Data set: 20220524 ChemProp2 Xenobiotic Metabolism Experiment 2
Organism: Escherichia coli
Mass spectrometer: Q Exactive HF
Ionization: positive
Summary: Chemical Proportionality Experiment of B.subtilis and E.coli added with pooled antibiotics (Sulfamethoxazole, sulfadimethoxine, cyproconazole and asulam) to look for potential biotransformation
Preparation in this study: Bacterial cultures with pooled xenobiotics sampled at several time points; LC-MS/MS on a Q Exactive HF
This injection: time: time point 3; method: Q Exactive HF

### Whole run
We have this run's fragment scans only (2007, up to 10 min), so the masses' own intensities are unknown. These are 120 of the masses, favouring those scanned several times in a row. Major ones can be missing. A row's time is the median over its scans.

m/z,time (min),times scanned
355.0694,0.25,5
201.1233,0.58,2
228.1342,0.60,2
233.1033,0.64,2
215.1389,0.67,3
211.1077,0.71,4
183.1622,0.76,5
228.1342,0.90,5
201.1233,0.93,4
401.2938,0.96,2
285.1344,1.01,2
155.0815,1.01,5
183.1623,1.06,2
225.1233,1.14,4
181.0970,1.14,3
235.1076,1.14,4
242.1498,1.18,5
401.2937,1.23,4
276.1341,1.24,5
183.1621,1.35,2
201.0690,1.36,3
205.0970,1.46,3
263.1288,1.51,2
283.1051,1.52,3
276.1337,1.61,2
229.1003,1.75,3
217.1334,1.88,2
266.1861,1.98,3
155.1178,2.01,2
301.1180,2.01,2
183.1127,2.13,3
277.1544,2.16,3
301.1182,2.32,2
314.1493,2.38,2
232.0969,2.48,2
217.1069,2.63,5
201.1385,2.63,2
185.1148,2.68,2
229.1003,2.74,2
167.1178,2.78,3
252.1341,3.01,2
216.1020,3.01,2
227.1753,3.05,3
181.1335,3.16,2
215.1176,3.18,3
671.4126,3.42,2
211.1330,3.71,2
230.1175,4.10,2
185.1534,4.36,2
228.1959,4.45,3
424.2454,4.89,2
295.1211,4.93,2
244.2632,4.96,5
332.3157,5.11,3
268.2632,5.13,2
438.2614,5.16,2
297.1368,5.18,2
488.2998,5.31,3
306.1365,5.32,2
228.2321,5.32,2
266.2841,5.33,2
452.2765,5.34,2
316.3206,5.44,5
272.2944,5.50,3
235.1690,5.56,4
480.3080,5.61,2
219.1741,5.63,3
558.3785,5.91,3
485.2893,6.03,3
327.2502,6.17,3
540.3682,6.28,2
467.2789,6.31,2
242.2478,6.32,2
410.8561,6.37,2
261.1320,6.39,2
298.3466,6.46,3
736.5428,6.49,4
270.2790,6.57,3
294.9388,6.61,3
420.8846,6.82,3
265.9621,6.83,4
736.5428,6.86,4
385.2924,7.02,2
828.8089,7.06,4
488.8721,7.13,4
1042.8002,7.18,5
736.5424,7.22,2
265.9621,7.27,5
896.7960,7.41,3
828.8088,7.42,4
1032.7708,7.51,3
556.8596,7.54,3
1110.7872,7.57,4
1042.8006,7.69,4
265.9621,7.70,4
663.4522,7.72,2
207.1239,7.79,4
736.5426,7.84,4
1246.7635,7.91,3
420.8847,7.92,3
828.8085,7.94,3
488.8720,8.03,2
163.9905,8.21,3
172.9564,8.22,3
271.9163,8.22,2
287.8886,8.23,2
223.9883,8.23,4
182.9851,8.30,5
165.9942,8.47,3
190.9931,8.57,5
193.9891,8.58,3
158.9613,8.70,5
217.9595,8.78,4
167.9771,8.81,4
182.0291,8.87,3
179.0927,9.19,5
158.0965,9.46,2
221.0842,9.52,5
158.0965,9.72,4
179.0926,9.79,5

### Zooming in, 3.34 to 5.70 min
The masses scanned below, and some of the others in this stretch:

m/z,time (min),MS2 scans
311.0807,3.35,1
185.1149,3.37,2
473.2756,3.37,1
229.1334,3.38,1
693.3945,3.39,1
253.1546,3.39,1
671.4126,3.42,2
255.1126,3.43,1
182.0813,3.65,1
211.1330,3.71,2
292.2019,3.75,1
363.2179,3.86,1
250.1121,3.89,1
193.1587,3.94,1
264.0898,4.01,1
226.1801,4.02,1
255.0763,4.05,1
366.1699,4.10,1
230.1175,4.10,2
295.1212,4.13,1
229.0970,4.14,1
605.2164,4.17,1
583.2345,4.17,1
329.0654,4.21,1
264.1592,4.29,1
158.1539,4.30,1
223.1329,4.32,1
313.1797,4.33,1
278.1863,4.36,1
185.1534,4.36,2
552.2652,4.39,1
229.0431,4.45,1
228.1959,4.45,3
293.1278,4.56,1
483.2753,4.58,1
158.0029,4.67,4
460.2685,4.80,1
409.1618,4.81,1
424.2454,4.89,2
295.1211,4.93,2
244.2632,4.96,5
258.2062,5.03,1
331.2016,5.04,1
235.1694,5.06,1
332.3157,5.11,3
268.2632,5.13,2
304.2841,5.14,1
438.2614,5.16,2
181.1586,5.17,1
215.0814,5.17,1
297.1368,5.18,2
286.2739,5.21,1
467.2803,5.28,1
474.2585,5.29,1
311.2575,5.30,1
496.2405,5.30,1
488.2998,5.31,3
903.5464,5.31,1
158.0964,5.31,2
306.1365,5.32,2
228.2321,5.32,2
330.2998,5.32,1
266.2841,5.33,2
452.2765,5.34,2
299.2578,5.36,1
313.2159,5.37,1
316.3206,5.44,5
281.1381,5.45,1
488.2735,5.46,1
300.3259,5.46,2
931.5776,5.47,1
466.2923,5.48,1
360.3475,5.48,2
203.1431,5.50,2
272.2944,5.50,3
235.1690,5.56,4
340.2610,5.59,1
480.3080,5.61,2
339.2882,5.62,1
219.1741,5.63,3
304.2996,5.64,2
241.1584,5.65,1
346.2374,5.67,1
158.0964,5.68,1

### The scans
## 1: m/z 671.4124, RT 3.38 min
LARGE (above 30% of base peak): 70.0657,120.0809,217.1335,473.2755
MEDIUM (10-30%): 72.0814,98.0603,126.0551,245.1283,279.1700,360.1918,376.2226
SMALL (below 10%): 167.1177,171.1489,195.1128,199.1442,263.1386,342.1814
[M+H]+ of C35H54N6O7; a weak lead is CC(C)CC(NC(=O)C(Cc1ccccc1)NC(=O)C1CCCN1C(=O)C1CCCN1C(=O)C(NC(=O)C(N)C(C)C)C(C)C)C(=O)O or something close to it.
Peak assignments: 473.2755: C25H37N4O5+; 376.2226: C20H30N3O4+; 360.1918: C19H26N3O4+; 342.1814: C19H24N3O3+; 279.1700: C15H23N2O3+; 263.1386: C14H19N2O3+; 245.1283: C14H17N2O2+; 217.1335: C13H17N2O+; 199.1442: C10H19N2O2+; 195.1128: C10H15N2O2+; 171.1489: C9H19N2O+; 167.1177: C9H15N2O+; 126.0551: C6H8NO2+; 120.0809: C8H10N+; 98.0603: C5H8NO+; 72.0814: C4H10N+; 70.0657: C4H8N+

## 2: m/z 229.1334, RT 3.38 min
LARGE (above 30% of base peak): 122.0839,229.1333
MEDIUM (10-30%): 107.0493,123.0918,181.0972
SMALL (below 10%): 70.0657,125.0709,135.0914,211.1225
Likely formula C14H16N2O ([M+H]+, ion C14H17N2O+).
Peak assignments: 229.1333: C14H17N2O+ (precursor); 211.1225: C14H15N2+ loss of H2O; 135.0914: C8H11N2+ loss of C6H6O; 125.0709: C6H9N2O+; 123.0918: C7H11N2+; 122.0839: C7H10N2+•; 107.0493: C7H7O+; 70.0657: C4H8N+
Candidates for C14H16N2O [M+H]+, with the chance of each: 2-(3,6-dimethylpyrazin-2-yl)-1-phenylethanol, Cc1cnc(C)c(CC(O)c2ccccc2)n1 12%; something else 88%

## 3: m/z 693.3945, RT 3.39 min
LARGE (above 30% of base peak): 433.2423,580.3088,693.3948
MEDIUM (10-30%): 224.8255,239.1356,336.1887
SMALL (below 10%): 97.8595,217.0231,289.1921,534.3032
Elutes with scan 1, and the two masses fit one molecule, C35H54N6O7, as [M+H]+ there and [M+Na]+ here. That would make the ion C35H54N6NaO7+.
Peak assignments: 693.3948: C35H54N6NaO7+ (precursor); 433.2423: C20H34N4NaO5+; 239.1356: C7H19N4O5+
Candidates for C35H54N6O7 [M+Na]+, with the chance of each: CC(C)CC(NC(=O)C(Cc1ccccc1)NC(=O)C1CCCN1C(=O)C1CCCN1C(=O)C(NC(=O)C(N)C(C)C)C(C)C)C(=O)O 45%; CCC(C)C(NC(=O)C(Cc1ccccc1)NC(=O)C1CCCN1C(=O)C1CCCN1C(=O)C(NC(=O)C(N)C(C)C)C(C)C)C(=O)O (in silico) 5%; something else 50%

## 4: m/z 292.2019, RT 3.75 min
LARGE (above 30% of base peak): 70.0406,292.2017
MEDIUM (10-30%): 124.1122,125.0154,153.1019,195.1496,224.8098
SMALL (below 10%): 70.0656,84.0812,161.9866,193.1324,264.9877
Low-mass fragments fit 153.1019 C8H13N2O+, 124.1122 C8H14N+, 84.0812 C5H10N+, 70.0656 C4H8N+. Formula: undetermined. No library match.

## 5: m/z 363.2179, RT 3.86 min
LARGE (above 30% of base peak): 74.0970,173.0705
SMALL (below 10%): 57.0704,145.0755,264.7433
Ranked ion formulas (unconfirmed): C22H27N4O+, score 0.83. Top candidate: [M+H]+ of C22H26N4O. Under C22H27N4O+: peaks explained: 173.0705 C10H9N2O+, 145.0755 C9H9N2+, 74.0970 C4H12N+, 57.0704 C4H9+. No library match.

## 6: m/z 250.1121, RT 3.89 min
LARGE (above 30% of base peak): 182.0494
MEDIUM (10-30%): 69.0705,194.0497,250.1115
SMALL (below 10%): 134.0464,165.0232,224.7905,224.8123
[M+H]+ of C11H15N5S; best candidate, uncertain: N-(3-methylbut-2-enyl)-2-methylsulfanyl-7H-purin-6-amine, CSc1nc(NCC=C(C)C)c2[nH]cnc2n1.
Peak assignments: 250.1115: C11H16N5S+ (precursor); 194.0497: C7H8N5S+ loss of C4H8; 182.0494: C6H8N5S+ loss of C5H8; 134.0464: C5H4N5+; 69.0705: C5H9+
Candidates for C11H15N5S [M+H]+, with the chance of each: N-(3-methylbut-2-enyl)-2-methylsulfanyl-7H-purin-6-amine, CSc1nc(NCC=C(C)C)c2[nH]cnc2n1 62%; something else 38%

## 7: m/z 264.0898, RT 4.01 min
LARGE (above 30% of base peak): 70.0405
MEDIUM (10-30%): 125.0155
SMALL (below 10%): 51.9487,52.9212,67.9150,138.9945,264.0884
Ion formula probably C13H15ClN3O+.
Peak assignments: 264.0884: C13H15ClN3O+ (precursor); 138.9945: C7H4ClO+; 125.0155: C7H6Cl+

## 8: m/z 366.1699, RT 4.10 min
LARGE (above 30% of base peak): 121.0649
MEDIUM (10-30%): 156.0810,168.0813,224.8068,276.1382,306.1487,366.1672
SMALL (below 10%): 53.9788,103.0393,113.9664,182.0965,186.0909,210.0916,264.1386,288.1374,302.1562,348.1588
Composition C22H24NO4+; not identified further.
Peak assignments: 366.1672: C22H24NO4+ (precursor); 348.1588: C22H22NO3+ loss of H2O; 306.1487: C20H20NO2+ loss of C2H4O2; 276.1382: C19H18NO+ loss of C3H6O3; 264.1386: C18H18NO+; 210.0916: C14H12NO+; 186.0909: C12H12NO+; 182.0965: C13H12N+; 168.0813: C12H10N+; 156.0810: C11H10N+; 121.0649: C8H9O+; 103.0393: C4H7O3+

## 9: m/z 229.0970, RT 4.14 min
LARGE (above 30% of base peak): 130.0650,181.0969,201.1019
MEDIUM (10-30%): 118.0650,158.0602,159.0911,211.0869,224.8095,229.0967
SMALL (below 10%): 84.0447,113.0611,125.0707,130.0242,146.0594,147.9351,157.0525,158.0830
Composition C13H13N2O2+; not identified further.
Peak assignments: 229.0967: C13H13N2O2+ (precursor); 211.0869: C13H11N2O+ loss of H2O; 201.1019: C12H13N2O+ loss of CO; 159.0911: C10H11N2+ loss of C3H2O2; 158.0602: C10H8NO+ loss of C3H5NO; 146.0594: C9H8NO+ loss of C4H5NO; 130.0650: C9H8N+ loss of C4H5NO2; 125.0707: C6H9N2O+; 118.0650: C8H8N+; 84.0447: C4H6NO+

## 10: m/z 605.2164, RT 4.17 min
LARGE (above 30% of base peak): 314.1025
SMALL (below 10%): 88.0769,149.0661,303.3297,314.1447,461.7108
Composition C30H36Cl2N6NaO2+; not identified further. Another ion of the same compound would help confirm this.
Peak assignments: 314.1025: C15H18ClN3NaO+

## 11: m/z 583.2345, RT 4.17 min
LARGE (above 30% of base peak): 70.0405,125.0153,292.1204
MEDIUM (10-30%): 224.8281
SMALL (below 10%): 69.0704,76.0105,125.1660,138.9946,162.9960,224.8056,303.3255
Composition C30H37Cl2N6O2+; not identified further. Class: Benzene and substituted derivatives.
Peak assignments: 138.9946: C7H4ClO+; 125.0153: C7H6Cl+; 69.0704: C5H9+

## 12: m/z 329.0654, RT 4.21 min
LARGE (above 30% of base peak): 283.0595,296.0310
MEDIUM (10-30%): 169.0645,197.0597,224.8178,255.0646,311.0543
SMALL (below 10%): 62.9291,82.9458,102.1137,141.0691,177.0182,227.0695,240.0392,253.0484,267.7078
Likely formula C17H12O7 ([M+H]+, ion C17H13O7+).
Peak assignments: 311.0543: C17H11O6+ loss of H2O; 283.0595: C16H11O5+ loss of CH2O2; 255.0646: C15H11O4+ loss of C2H2O3; 227.0695: C14H11O3+; 197.0597: C13H9O2+; 177.0182: C9H5O4+; 169.0645: C12H9O+

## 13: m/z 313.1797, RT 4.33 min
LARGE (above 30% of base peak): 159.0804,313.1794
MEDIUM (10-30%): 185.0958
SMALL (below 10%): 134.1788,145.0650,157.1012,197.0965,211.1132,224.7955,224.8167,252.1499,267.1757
Likely formula C20H24O3 ([M+H]+, ion C20H25O3+). Class: Prenol lipids.
Peak assignments: 313.1794: C20H25O3+ (precursor); 197.0965: C14H13O+; 185.0958: C13H13O+; 159.0804: C11H11O+; 157.1012: C12H13+; 145.0650: C10H9O+
Candidates, with the chance of each: C=C(C)c1ccc2c(c1)C(=O)CC1C(C)(C(=O)O)CCCC21C as [M+H]+ (in silico) 9%; 15-Hydroxy-7-oxodehydroabietic acid, CC(C)(O)c1ccc2c(c1)C(=O)CC1C(C)(C(=O)O)CCCC21C as [M+H-H2O]+ 8%; something else 83%

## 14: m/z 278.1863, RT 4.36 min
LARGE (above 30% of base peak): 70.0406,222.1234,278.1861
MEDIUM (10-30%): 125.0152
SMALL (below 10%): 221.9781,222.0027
Ion formula probably C15H24N3O2+. A better scan would help confirm this.
Peak assignments: 278.1861: C15H24N3O2+ (precursor); 222.1234: C11H16N3O2+ loss of C4H8

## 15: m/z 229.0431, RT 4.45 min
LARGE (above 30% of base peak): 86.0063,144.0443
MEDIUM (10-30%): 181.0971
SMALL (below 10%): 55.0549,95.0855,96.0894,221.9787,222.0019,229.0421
Likely Indothiazinone, O=C(c1nccs1)c1c[nH]c2ccccc12 (C12H8N2OS, [M+H]+). Class: Indoles and derivatives.
Peak assignments: 229.0421: C12H9N2OS+ (precursor); 144.0443: C9H6NO+ loss of C3H3NS; 86.0063: C3H4NS+
Candidates for C12H8N2OS [M+H]+, with the chance of each: Indothiazinone, O=C(c1nccs1)c1c[nH]c2ccccc12 80%; something else 20%

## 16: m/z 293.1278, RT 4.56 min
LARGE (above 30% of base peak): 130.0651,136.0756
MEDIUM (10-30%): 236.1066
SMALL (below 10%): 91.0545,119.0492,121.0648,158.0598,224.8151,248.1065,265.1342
Ranked ion formulas (unconfirmed): C18H17N2O2+, score 0.80. Top candidate: [M+H]+ of C18H16N2O2. Under C18H17N2O2+: peaks explained: 248.1065 C17H14NO+, 236.1066 C16H14NO+, 136.0756 C8H10NO+, 130.0651 C9H8N+, 121.0648 C8H9O+, 119.0492 C8H7O+, 91.0545 C7H7+. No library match.

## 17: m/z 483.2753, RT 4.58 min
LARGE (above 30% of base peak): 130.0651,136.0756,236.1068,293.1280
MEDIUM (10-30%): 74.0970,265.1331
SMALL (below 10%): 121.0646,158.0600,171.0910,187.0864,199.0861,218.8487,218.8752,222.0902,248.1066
Low-mass fragments fit 136.0756 C8H10NO+, 130.0651 C9H8N+, 74.0970 C4H12N+. Commonly read as 136.0756 (tyrosine immonium), 130.0651 (indole methylene), though other structures fit. Ranked ion formulas (unconfirmed): C30H35N4O2+, score 0.16. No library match.

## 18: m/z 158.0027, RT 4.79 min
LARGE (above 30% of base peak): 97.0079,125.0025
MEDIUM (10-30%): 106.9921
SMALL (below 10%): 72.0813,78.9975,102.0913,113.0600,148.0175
Formula: undetermined. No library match.

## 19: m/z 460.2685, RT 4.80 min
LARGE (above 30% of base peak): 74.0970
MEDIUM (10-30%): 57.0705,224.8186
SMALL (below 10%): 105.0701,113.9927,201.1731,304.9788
Low-mass fragments fit 74.0970 C4H12N+. Ranked ion formulas (unconfirmed): C26H38NO6+, score 0.28. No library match.

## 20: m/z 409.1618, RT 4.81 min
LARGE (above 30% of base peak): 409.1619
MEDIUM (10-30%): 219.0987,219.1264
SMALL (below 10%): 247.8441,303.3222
Likely formula C22H26O6 ([M+Na]+, ion C22H26NaO6+).
Peak assignments: 409.1619: C22H26NaO6+ (precursor); 219.0987: C11H16NaO3+

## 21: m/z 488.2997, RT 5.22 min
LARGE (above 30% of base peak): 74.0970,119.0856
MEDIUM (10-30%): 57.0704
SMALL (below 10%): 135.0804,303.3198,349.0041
Ion formula probably C28H42NO6+. A better scan would help confirm this.
Peak assignments: 135.0804: C9H11O+; 119.0856: C9H11+; 74.0970: C4H12N+; 57.0704: C4H9+

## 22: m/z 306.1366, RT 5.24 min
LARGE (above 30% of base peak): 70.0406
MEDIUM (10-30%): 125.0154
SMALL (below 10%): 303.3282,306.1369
Likely formula C16H20ClN3O ([M+H]+, ion C16H21ClN3O+).
Peak assignments: 306.1369: C16H21ClN3O+ (precursor); 125.0154: C7H6Cl+
Candidates for C16H20ClN3O [M+H]+, with the chance of each: CC1CCC(Cc2ccc(Cl)cc2)C1(O)Cn1cncn1 7%; CC1(C)C(c2ccccc2Cl)CCC1(O)Cn1cncn1 5%; CC(C)(C1CC1)C(O)(Cn1cncn1)c1ccc(Cl)cc1 3%; something else 85%

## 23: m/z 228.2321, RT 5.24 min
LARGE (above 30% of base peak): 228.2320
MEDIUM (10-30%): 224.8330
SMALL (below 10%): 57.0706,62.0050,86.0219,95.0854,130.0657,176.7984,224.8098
Composition C14H30NO+; not identified further. A better scan would help confirm this.

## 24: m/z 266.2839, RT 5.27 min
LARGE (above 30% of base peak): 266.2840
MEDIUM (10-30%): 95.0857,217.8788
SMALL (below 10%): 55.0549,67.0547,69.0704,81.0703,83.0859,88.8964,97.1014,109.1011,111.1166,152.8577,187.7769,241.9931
Composition C18H36N+; not identified further.
Peak assignments: 266.2840: C18H36N+ (precursor); 111.1166: C8H15+; 109.1011: C8H13+; 97.1014: C7H13+; 95.0857: C7H11+; 83.0859: C6H11+; 81.0703: C6H9+; 69.0704: C5H9+; 67.0547: C5H7+; 55.0549: C4H7+

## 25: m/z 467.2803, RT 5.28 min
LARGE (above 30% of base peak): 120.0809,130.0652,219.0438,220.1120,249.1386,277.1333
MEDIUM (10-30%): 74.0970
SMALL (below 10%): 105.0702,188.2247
Likely formula C30H34N4O ([M+H]+, ion C30H35N4O+).
Peak assignments: 277.1333: C18H17N2O+; 249.1386: C17H17N2+; 220.1120: C16H14N+; 130.0652: C9H8N+; 120.0809: C8H10N+; 105.0702: C8H9+; 74.0970: C4H12N+

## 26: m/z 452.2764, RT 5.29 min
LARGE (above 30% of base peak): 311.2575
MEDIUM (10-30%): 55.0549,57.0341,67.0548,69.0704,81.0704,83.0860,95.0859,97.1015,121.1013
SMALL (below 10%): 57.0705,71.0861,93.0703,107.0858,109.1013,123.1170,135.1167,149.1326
LPE 16:1, C21H42NO7P, [M+H]+; lysophosphatidylethanolamine by its class-specific fragments. Double-bond position and branching are not determined.
Peak assignments: 311.2575: C19H35O3+; 149.1326: C11H17+; 135.1167: C10H15+; 123.1170: C9H15+; 121.1013: C9H13+; 109.1013: C8H13+; 107.0858: C8H11+; 97.1015: C7H13+; 95.0859: C7H11+; 93.0703: C7H9+; 83.0860: C6H11+; 81.0704: C6H9+; 71.0861: C5H11+; 69.0704: C5H9+; 67.0548: C5H7+; 57.0705: C4H9+; 57.0341: C3H5O+; 55.0549: C4H7+

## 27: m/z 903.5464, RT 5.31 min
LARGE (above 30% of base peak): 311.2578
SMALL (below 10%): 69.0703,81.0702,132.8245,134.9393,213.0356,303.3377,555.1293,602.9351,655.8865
Comes out with scan 26, and the two masses fit one molecule, C21H42NO7P, as [M+H]+ there and [2M+H]+ here. Probably LPE 16:1, C21H42NO7P, as [2M+H]+. Another ion of the same compound would help confirm this.
Peak assignments: 311.2578: C19H35O3+; 213.0356: C4H9N2O8+; 134.9393: C2HO3P2+; 81.0702: C6H9+; 69.0703: C5H9+

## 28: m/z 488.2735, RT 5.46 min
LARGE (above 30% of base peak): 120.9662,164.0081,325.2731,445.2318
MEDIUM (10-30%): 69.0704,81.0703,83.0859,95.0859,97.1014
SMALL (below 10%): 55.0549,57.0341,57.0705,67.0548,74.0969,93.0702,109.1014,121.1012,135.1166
Composition C22H44NNaO7P+; not identified further. Class: Glycerophospholipids.
Peak assignments: 445.2318: C20H39NaO7P+ loss of C2H5N; 325.2731: C20H37O3+; 164.0081: C2H8NNaO4P+; 135.1166: C10H15+; 121.1012: C9H13+; 109.1014: C8H13+; 97.1014: C7H13+; 95.0859: C7H11+; 93.0702: C7H9+; 83.0859: C6H11+; 81.0703: C6H9+; 74.0969: C4H12N+; 69.0704: C5H9+; 67.0548: C5H7+; 57.0705: C4H9+; 57.0341: C3H5O+; 55.0549: C4H7+

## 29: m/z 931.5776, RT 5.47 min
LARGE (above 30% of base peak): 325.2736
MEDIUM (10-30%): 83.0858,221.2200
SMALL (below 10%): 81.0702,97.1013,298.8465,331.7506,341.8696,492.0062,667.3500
Probably LPE 17:1, C22H44NO7P, as [2M+H]+. Another ion of the same compound would help confirm this.
Peak assignments: 325.2736: C20H37O3+; 97.1013: C7H13+; 83.0858: C6H11+; 81.0702: C6H9+

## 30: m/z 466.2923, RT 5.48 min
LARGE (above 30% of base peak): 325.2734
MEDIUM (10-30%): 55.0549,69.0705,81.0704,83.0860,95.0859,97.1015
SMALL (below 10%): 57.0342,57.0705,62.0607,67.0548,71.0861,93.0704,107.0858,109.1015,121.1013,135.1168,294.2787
Appears at about the same time as scan 29, and together they fit one molecule, C22H44NO7P, as [2M+H]+ there and [M+H]+ here. LPE 17:1, C22H44NO7P, [M+H]+; lysophosphatidylethanolamine by its class-specific fragments. Double-bond position and branching are not determined.
Peak assignments: 325.2734: C20H37O3+; 294.2787: C19H36NO+; 135.1168: C10H15+; 121.1013: C9H13+; 109.1015: C8H13+; 107.0858: C8H11+; 97.1015: C7H13+; 95.0859: C7H11+; 93.0704: C7H9+; 83.0860: C6H11+; 81.0704: C6H9+; 71.0861: C5H11+; 69.0705: C5H9+; 67.0548: C5H7+; 62.0607: C2H8NO+; 57.0705: C4H9+; 57.0342: C3H5O+; 55.0549: C4H7+

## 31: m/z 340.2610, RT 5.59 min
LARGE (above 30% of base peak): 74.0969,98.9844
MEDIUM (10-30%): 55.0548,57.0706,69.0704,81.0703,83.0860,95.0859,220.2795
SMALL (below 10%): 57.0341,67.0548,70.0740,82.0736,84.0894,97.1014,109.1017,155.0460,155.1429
Low-mass fragments fit 155.1429 C10H19O+, 109.1017 C8H13+, 97.1014 C7H13+, 95.0859 C7H11+, 83.0860 C6H11+, 81.0703 C6H9+, 74.0969 C4H12N+, 69.0704 C5H9+. Formula: undetermined. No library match.

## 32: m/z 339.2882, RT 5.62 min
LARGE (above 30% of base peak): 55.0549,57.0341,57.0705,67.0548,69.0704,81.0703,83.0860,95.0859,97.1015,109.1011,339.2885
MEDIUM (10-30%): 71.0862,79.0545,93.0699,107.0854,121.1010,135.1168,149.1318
Composition C21H39O3+; not identified further.
Peak assignments: 339.2885: C21H39O3+ (precursor); 149.1318: C11H17+; 135.1168: C10H15+; 121.1010: C9H13+; 109.1011: C8H13+; 107.0854: C8H11+; 97.1015: C7H13+; 95.0859: C7H11+; 93.0699: C7H9+; 83.0860: C6H11+; 81.0703: C6H9+; 79.0545: C6H7+; 71.0862: C5H11+; 69.0704: C5H9+; 67.0548: C5H7+; 57.0705: C4H9+; 57.0341: C3H5O+; 55.0549: C4H7+

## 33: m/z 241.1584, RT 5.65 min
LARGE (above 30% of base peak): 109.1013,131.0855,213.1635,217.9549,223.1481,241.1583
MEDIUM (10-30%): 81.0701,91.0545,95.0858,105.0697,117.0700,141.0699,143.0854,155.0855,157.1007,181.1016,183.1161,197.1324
Composition C17H21O+; not identified further.
Peak assignments: 241.1583: C17H21O+ (precursor); 223.1481: C17H19+ loss of H2O; 213.1635: C16H21+ loss of CO; 197.1324: C15H17+ loss of C2H4O; 183.1161: C14H15+ loss of C3H6O; 181.1016: C14H13+ loss of C3H8O; 157.1007: C12H13+ loss of C5H8O; 155.0855: C12H11+ loss of C5H10O; 143.0854: C11H11+ loss of C6H10O; 141.0699: C11H9+; 131.0855: C10H11+; 117.0700: C9H9+; 109.1013: C8H13+; 105.0697: C8H9+; 95.0858: C7H11+; 91.0545: C7H7+; 81.0701: C6H9+

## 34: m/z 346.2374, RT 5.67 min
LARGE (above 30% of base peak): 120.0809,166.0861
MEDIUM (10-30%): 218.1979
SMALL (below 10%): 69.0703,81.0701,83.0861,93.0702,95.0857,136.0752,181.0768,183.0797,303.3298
Likely formula C21H31NO3 ([M+H]+, ion C21H32NO3+). Class: Carboxylic acids and derivatives.
Peak assignments: 166.0861: C9H12NO2+; 120.0809: C8H10N+

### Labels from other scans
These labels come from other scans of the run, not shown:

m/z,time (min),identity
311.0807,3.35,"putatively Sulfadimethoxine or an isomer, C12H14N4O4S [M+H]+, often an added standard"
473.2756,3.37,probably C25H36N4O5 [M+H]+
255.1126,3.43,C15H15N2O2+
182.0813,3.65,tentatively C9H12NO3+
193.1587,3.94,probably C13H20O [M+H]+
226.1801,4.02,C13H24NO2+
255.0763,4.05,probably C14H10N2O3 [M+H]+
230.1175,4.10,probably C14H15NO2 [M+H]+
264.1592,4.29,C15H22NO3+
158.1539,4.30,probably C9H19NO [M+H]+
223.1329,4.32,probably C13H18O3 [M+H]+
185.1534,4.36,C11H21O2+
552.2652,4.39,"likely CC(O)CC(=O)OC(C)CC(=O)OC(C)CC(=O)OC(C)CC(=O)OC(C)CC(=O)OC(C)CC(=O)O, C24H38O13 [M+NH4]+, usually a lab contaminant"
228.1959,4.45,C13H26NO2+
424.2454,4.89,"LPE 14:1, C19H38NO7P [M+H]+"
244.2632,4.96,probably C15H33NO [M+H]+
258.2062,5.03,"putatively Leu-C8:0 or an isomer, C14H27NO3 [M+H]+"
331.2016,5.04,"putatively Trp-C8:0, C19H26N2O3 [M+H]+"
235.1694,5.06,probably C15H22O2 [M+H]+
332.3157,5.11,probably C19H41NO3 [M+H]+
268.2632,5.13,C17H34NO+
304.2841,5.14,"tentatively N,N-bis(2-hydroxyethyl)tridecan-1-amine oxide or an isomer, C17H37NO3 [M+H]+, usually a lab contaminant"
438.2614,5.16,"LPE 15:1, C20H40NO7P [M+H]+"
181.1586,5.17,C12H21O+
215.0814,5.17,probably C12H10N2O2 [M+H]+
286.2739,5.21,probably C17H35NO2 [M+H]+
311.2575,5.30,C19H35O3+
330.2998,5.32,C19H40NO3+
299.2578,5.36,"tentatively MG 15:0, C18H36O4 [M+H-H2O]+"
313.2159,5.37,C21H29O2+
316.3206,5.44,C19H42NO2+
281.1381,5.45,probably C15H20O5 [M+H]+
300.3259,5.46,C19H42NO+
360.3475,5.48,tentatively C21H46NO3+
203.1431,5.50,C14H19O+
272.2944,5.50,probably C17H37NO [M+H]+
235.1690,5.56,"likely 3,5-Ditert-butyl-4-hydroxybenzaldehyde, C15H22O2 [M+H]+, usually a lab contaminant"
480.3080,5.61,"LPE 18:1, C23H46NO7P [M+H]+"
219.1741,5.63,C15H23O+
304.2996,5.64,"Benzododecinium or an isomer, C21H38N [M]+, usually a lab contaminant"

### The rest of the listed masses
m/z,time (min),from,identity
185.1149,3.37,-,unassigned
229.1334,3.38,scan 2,probably C14H16N2O [M+H]+
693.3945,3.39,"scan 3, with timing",probably [M+Na]+ of the molecule that gives 671.4126 (C35H54N6O7)
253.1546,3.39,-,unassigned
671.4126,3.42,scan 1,"tentatively CC(C)CC(NC(=O)C(Cc1ccccc1)NC(=O)C1CCCN1C(=O)C1CCCN1C(=O)C(NC(=O)C(N)C(C)C)C(C)C)C(=O)O or an isomer, C35H54N6O7 [M+H]+"
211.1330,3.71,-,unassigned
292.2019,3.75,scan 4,unassigned
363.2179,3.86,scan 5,unassigned
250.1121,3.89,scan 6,"tentatively N-(3-methylbut-2-enyl)-2-methylsulfanyl-7H-purin-6-amine, C11H15N5S [M+H]+"
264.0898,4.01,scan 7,tentatively C13H15ClN3O+
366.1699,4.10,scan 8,C22H24NO4+
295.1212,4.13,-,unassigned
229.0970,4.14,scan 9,C13H13N2O2+
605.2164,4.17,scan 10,probably C30H36Cl2N6NaO2+
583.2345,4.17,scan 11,C30H37Cl2N6O2+
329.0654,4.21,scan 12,probably C17H12O7 [M+H]+
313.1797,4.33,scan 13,probably C20H24O3 [M+H]+
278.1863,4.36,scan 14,tentatively C15H24N3O2+
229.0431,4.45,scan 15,"likely Indothiazinone, C12H8N2OS [M+H]+"
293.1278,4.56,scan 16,unassigned
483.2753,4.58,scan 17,unassigned
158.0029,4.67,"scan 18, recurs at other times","unassigned (perhaps background, or a peak's tail)"
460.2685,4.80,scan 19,unassigned
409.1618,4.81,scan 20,probably C22H26O6 [M+Na]+
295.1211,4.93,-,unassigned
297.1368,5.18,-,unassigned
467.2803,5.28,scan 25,probably C30H34N4O [M+H]+
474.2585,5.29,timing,probably [M+Na]+ of the molecule that gives 452.2765 (LPE 16:1)
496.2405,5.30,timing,probably [M+2Na-H]+ of the molecule that gives 452.2765 (LPE 16:1)
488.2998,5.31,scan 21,tentatively C28H42NO6+
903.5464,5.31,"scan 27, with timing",probably [2M+H]+ of the molecule that gives 452.2765 (LPE 16:1)
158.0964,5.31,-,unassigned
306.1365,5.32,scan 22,probably C16H20ClN3O [M+H]+
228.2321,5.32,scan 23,probably C14H30NO+
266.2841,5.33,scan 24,C18H36N+
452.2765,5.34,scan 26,"LPE 16:1, C21H42NO7P [M+H]+"
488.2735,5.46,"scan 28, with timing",probably [M+Na]+ of the molecule that gives 466.2923 (LPE 17:1)
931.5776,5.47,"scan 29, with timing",probably [2M+H]+ of the molecule that gives 466.2923 (LPE 17:1)
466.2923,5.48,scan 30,"LPE 17:1, C22H44NO7P [M+H]+"
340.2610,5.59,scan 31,unassigned
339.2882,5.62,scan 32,C21H39O3+
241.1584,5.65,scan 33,C17H21O+
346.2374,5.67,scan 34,probably C21H31NO3 [M+H]+
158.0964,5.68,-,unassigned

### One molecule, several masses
- At 3.42 min, 2 masses probably come from one molecule, tentatively CC(C)CC(NC(=O)C(Cc1ccccc1)NC(=O)C1CCCN1C(=O)C1CCCN1C(=O)C(NC(=O)C(N)C(C)C)C(C)C)C(=O)O or an isomer (C35H54N6O7): 671.4126 [M+H]+ and 693.3945 [M+Na]+.
- At 5.34 min, 4 masses probably come from one molecule, LPE 16:1 (C21H42NO7P): 452.2765 [M+H]+, 474.2585 [M+Na]+, 496.2405 [M+2Na-H]+ and 903.5464 [2M+H]+.
- At 5.48 min, 3 masses probably come from one molecule, LPE 17:1 (C22H44NO7P): 466.2923 [M+H]+, 488.2735 [M+Na]+ and 931.5776 [2M+H]+.